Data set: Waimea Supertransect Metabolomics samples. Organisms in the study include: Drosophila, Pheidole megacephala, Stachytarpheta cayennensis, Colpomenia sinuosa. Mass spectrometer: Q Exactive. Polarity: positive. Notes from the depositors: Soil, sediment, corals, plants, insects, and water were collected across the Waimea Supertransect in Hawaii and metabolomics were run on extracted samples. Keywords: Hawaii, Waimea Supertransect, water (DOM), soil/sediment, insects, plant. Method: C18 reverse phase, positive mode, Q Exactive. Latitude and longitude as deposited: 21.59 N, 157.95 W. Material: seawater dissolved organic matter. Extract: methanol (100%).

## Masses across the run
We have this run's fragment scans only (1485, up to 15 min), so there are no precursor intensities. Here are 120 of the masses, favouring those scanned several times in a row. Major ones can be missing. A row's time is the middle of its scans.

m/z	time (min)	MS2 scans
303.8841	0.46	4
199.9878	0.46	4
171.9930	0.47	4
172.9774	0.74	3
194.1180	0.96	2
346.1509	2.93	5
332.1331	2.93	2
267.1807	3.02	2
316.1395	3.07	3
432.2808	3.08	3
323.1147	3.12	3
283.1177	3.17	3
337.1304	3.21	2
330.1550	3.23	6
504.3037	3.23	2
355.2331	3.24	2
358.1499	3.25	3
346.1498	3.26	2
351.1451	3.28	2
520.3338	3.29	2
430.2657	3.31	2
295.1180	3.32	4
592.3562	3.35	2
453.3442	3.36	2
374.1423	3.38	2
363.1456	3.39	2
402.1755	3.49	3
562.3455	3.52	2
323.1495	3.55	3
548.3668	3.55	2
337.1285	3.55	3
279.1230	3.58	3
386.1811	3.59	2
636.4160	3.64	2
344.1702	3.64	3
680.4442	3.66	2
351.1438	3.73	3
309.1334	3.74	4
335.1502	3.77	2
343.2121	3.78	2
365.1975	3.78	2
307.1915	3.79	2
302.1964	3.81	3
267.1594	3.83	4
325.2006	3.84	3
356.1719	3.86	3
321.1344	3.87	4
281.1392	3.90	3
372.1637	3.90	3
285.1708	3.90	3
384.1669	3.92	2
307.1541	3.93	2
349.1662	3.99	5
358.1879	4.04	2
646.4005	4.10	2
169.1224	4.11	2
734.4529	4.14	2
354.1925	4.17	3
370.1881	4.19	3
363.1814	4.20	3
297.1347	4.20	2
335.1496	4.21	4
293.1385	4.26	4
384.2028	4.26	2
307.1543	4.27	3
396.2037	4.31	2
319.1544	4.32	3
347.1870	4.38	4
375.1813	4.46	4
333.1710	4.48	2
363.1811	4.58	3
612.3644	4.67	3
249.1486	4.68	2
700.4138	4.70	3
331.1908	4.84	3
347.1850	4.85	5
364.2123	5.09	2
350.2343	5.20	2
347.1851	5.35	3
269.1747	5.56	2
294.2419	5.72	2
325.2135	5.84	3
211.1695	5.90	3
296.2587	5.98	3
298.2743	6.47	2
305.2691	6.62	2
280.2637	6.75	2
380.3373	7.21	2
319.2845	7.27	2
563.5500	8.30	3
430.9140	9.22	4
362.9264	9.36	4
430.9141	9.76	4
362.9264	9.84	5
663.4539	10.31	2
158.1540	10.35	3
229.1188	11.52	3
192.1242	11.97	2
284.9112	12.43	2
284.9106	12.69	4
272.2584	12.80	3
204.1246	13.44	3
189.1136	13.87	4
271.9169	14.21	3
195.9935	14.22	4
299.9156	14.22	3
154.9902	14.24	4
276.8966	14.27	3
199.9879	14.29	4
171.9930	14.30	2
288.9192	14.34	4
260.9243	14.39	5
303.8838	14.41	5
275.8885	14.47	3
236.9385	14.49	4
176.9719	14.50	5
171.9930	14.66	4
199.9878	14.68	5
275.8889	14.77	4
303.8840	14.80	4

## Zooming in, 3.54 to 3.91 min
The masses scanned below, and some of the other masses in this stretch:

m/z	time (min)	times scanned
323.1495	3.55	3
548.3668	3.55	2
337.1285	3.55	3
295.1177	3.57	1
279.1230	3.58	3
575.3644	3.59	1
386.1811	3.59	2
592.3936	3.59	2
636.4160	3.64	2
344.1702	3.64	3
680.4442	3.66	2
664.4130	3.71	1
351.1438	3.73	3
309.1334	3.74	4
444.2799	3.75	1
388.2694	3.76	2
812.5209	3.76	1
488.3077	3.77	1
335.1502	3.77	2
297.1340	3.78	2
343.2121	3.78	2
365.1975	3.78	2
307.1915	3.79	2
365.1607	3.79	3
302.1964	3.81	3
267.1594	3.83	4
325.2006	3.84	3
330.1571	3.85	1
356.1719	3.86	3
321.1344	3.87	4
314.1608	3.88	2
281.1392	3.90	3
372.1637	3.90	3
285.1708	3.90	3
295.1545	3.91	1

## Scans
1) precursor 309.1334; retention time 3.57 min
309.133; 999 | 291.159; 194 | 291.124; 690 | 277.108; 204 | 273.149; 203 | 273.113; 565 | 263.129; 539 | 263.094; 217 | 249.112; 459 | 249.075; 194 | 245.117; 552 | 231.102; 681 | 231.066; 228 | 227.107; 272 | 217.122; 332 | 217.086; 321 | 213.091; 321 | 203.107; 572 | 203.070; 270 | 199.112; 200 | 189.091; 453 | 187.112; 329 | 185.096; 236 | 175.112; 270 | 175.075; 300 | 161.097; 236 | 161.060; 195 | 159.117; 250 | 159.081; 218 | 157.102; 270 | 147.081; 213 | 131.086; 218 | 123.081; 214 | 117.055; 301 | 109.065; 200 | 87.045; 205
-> Fragment formulas: 291.124 C16H19O5+, 231.102 C14H15O3+. Composition C16H21O6+; not identified further.

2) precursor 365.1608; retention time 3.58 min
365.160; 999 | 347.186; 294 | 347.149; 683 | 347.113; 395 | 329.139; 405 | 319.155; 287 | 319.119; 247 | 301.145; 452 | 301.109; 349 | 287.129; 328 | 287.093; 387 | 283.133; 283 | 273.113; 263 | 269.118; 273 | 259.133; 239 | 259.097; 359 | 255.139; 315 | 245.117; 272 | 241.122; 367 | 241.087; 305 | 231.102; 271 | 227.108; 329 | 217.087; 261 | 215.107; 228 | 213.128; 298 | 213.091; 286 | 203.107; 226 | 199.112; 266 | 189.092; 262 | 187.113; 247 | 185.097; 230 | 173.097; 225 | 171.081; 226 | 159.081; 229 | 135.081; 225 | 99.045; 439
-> Fragment formulas: 347.149 C19H23O6+, 329.139 C19H21O5+, 301.145 C18H21O4+, 99.045 C5H7O2+. Likely formula C19H24O7 ([M+H]+, ion C19H25O7+).

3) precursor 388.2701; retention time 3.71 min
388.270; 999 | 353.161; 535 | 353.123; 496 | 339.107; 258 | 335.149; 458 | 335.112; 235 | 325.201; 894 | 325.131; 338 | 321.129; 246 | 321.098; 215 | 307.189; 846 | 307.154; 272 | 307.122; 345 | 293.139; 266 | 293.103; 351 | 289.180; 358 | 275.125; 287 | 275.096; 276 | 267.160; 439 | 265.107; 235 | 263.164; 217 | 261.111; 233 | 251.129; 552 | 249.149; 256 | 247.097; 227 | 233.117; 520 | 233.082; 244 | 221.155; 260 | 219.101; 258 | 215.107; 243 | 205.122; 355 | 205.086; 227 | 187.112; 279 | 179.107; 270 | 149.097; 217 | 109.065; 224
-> Likely formula C20H34O6 ([M+NH4]+, ion C20H38NO6+). Much of the strong signal is not assigned to this ion.

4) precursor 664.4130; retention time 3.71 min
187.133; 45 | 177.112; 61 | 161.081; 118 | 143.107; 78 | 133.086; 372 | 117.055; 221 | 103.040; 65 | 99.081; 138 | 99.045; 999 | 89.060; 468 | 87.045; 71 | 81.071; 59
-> Fragments: 161.081 C7H13O4+, 133.086 C6H13O3+, 117.055 C5H9O3+, 99.081 C6H11O+, 99.045 C5H7O2+, 89.060 C4H9O2+. Likely formula C29H58O15 ([M+NH4]+, ion C29H62NO15+).

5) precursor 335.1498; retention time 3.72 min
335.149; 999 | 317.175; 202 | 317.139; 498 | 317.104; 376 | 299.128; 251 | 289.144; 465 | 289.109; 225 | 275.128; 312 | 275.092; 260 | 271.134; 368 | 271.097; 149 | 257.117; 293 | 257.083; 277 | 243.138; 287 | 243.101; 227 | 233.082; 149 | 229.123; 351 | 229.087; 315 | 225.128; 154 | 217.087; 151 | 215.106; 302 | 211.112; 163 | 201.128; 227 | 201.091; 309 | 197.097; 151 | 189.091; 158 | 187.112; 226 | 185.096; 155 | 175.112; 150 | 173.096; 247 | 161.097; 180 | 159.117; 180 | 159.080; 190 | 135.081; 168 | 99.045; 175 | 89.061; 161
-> Losses from the precursor: C2H6O to 289.109, CH2O2 + H2O to 271.134, C6H10O4 to 189.091, C6H8O6 to 159.117. Assigned product ions: 317.139 C18H21O5+, 289.144 C17H21O4+, 271.134 C17H19O3+, 229.123 C15H17O2+, 229.087 C14H13O3+, 201.091 C13H13O2+. Likely formula C18H22O6 ([M+H]+, ion C18H23O6+).

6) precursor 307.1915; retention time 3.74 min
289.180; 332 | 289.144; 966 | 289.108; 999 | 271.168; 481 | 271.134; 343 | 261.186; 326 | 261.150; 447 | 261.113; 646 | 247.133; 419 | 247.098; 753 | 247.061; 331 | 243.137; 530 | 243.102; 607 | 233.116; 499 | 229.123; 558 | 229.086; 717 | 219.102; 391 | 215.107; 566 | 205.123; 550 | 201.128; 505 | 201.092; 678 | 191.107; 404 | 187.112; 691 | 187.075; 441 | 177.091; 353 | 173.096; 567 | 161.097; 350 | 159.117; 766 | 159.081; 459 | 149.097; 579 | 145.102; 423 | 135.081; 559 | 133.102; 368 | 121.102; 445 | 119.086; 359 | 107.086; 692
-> Losses from the precursor: C2H6O to 261.150. Assigned ions: 187.112 C13H15O+, 173.096 C12H13O+, 159.117 C12H15+, 149.097 C10H13O+, 135.081 C9H11O+, 107.086 C8H11+. Ion formula probably C18H27O4+.

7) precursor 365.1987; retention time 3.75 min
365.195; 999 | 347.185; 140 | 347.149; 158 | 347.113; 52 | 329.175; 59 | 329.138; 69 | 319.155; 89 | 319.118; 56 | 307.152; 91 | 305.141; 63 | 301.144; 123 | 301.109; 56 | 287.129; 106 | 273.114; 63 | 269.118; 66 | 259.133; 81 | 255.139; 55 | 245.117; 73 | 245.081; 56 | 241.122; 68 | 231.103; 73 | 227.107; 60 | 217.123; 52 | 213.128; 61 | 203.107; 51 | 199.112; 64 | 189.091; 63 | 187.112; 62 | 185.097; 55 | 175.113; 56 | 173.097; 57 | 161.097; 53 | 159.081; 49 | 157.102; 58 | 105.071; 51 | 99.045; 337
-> By mass alone: 157.102 C12H13+, 105.071 C8H9+, 99.045 C5H7O2+. No formula scored well. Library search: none.

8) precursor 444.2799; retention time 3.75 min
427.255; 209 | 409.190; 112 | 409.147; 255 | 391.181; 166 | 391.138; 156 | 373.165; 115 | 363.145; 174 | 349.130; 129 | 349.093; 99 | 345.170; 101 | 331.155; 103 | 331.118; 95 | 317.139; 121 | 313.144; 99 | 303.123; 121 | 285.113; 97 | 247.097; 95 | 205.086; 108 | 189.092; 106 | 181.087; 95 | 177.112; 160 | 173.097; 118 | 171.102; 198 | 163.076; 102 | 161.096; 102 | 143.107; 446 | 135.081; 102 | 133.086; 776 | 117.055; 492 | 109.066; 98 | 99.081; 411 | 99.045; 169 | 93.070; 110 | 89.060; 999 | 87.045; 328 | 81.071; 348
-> Fragments: 143.107 C8H15O2+, 133.086 C6H13O3+, 117.055 C5H9O3+, 99.081 C6H11O+, 89.060 C4H9O2+, 81.071 C6H9+. Likely formula C19H38O10 ([M+NH4]+, ion C19H42NO10+).

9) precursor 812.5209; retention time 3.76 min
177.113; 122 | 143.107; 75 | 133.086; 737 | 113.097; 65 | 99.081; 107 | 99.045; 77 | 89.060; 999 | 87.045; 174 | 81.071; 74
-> Peaks explained: 177.113 C8H17O4+, 133.086 C6H13O3+, 89.060 C4H9O2+, 87.045 C4H7O2+. Likely formula C36H74O18 ([M+NH4]+, ion C36H78NO18+). Class: Organooxygen compounds.

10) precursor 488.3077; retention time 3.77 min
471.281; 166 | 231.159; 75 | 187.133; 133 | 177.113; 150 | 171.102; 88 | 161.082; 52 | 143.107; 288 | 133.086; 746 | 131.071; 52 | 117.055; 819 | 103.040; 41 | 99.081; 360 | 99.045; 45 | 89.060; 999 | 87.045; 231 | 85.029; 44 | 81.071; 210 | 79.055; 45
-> Fragment formulas: 117.055 C5H9O3+, 89.060 C4H9O2+. Likely formula C21H42O11 ([M+NH4]+, ion C21H46NO11+).

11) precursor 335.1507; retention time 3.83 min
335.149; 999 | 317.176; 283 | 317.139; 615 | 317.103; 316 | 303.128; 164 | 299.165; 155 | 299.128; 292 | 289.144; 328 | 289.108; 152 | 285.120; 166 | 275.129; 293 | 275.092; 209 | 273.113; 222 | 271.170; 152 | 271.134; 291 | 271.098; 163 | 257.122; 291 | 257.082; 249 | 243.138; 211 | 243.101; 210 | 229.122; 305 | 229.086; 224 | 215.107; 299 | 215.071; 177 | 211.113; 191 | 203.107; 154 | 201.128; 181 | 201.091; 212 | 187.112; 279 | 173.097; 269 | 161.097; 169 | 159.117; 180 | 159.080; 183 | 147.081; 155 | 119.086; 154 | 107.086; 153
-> Likely formula C18H22O6 ([M+H]+, ion C18H23O6+).

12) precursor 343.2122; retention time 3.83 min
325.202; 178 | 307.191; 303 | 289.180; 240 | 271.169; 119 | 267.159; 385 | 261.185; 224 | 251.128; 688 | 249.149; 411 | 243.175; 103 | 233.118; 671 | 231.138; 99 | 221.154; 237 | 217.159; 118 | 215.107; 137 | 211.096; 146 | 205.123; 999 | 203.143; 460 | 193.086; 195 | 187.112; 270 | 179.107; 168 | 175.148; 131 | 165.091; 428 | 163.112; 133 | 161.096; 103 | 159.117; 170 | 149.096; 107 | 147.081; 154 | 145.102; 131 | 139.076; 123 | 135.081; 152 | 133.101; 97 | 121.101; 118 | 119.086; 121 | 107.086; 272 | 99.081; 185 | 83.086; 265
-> Losses from the precursor: H2O to 325.202. Ion formula probably C18H31O6+.

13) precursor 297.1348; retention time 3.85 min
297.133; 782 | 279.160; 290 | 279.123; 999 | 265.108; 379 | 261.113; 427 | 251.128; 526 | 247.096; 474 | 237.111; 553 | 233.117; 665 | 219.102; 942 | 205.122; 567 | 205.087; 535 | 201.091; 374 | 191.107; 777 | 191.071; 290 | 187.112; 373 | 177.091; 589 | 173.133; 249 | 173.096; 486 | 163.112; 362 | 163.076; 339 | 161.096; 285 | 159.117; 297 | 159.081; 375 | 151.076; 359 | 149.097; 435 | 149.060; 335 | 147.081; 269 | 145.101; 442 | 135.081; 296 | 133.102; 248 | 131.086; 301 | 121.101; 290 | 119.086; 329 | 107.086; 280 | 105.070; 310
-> Formula candidates: C15H21O6+, score 0.62. If right, neutral C15H20O6, [M+H]+. Assuming C15H21O6+: fragments: 279.123 C15H19O5+, 219.102 C13H15O3+. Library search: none. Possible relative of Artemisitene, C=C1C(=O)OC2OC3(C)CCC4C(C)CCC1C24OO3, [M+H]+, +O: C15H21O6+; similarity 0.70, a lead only.

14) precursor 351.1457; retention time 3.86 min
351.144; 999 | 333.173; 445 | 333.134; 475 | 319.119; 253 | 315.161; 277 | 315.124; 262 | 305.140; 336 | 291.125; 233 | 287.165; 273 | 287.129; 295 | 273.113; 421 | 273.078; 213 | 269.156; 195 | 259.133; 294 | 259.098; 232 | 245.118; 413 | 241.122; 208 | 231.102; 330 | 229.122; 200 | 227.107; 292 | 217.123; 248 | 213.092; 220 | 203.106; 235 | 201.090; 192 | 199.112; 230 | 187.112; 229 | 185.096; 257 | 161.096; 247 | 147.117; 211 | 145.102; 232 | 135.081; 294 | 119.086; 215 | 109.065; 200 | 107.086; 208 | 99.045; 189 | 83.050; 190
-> Losses from the precursor: C2H4O2 to 291.125. Likely formula C18H22O7 ([M+H]+, ion C18H23O7+).

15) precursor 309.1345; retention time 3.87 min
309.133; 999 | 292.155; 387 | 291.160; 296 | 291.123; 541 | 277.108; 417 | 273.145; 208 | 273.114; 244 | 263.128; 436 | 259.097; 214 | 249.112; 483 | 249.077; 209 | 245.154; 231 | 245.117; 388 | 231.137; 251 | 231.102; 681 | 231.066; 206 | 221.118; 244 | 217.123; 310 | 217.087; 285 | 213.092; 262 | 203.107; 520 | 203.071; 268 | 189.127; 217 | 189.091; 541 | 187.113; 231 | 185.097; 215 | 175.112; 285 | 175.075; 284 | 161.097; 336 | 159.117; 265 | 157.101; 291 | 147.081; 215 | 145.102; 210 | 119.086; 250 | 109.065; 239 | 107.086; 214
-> Losses from the precursor: 2 H2O to 273.114. Assigned ions: 291.123 C16H19O5+, 231.102 C14H15O3+, 203.107 C13H15O2+, 189.091 C12H13O2+. Likely formula C16H20O6 ([M+H]+, ion C16H21O6+).

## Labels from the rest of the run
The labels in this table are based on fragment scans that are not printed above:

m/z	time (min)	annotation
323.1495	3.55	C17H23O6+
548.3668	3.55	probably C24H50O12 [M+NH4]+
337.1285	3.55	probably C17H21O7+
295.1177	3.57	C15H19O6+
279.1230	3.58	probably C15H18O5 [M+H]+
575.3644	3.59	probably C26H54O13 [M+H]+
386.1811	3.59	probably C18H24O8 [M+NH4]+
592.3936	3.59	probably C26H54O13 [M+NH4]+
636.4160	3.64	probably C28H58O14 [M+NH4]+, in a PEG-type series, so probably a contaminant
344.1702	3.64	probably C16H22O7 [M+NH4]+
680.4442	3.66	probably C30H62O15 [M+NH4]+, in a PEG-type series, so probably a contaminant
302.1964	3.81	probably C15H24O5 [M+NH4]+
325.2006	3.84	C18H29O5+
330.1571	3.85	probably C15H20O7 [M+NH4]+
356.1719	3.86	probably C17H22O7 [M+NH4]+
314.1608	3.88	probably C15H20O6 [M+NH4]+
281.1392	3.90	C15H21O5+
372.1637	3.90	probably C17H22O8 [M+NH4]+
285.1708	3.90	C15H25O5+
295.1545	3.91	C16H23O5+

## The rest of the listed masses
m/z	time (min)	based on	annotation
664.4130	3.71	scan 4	probably C29H58O15 [M+NH4]+
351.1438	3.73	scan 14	probably C18H22O7 [M+H]+
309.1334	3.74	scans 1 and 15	probably C16H20O6 [M+H]+
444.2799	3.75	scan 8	probably C19H38O10 [M+NH4]+
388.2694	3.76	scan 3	probably C20H34O6 [M+NH4]+ (the spectrum may be mixed)
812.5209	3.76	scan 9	probably C36H74O18 [M+NH4]+, in a PEG-type series, so probably a contaminant
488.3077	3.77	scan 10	probably C21H42O11 [M+NH4]+
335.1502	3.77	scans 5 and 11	probably C18H22O6 [M+H]+
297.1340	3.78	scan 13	no label
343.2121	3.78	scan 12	tentatively C18H31O6+
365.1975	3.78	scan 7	no label
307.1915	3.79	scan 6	tentatively C18H27O4+
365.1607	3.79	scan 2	probably C19H24O7 [M+H]+
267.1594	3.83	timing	probably [M+H-H2O]+ of the molecule that gives 302.1964 (C15H24O5)
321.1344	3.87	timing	probably [M+H-H2O]+ of the molecule that gives 356.1719 (C17H22O7)

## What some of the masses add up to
- At 3.81 min, 2 masses probably come from one molecule, C15H24O5: 302.1964 [M+NH4]+ and 267.1594 [M+H-H2O]+.
- At 3.86 min, 2 masses probably come from one molecule, C17H22O7: 356.1719 [M+NH4]+ and 321.1344 [M+H-H2O]+.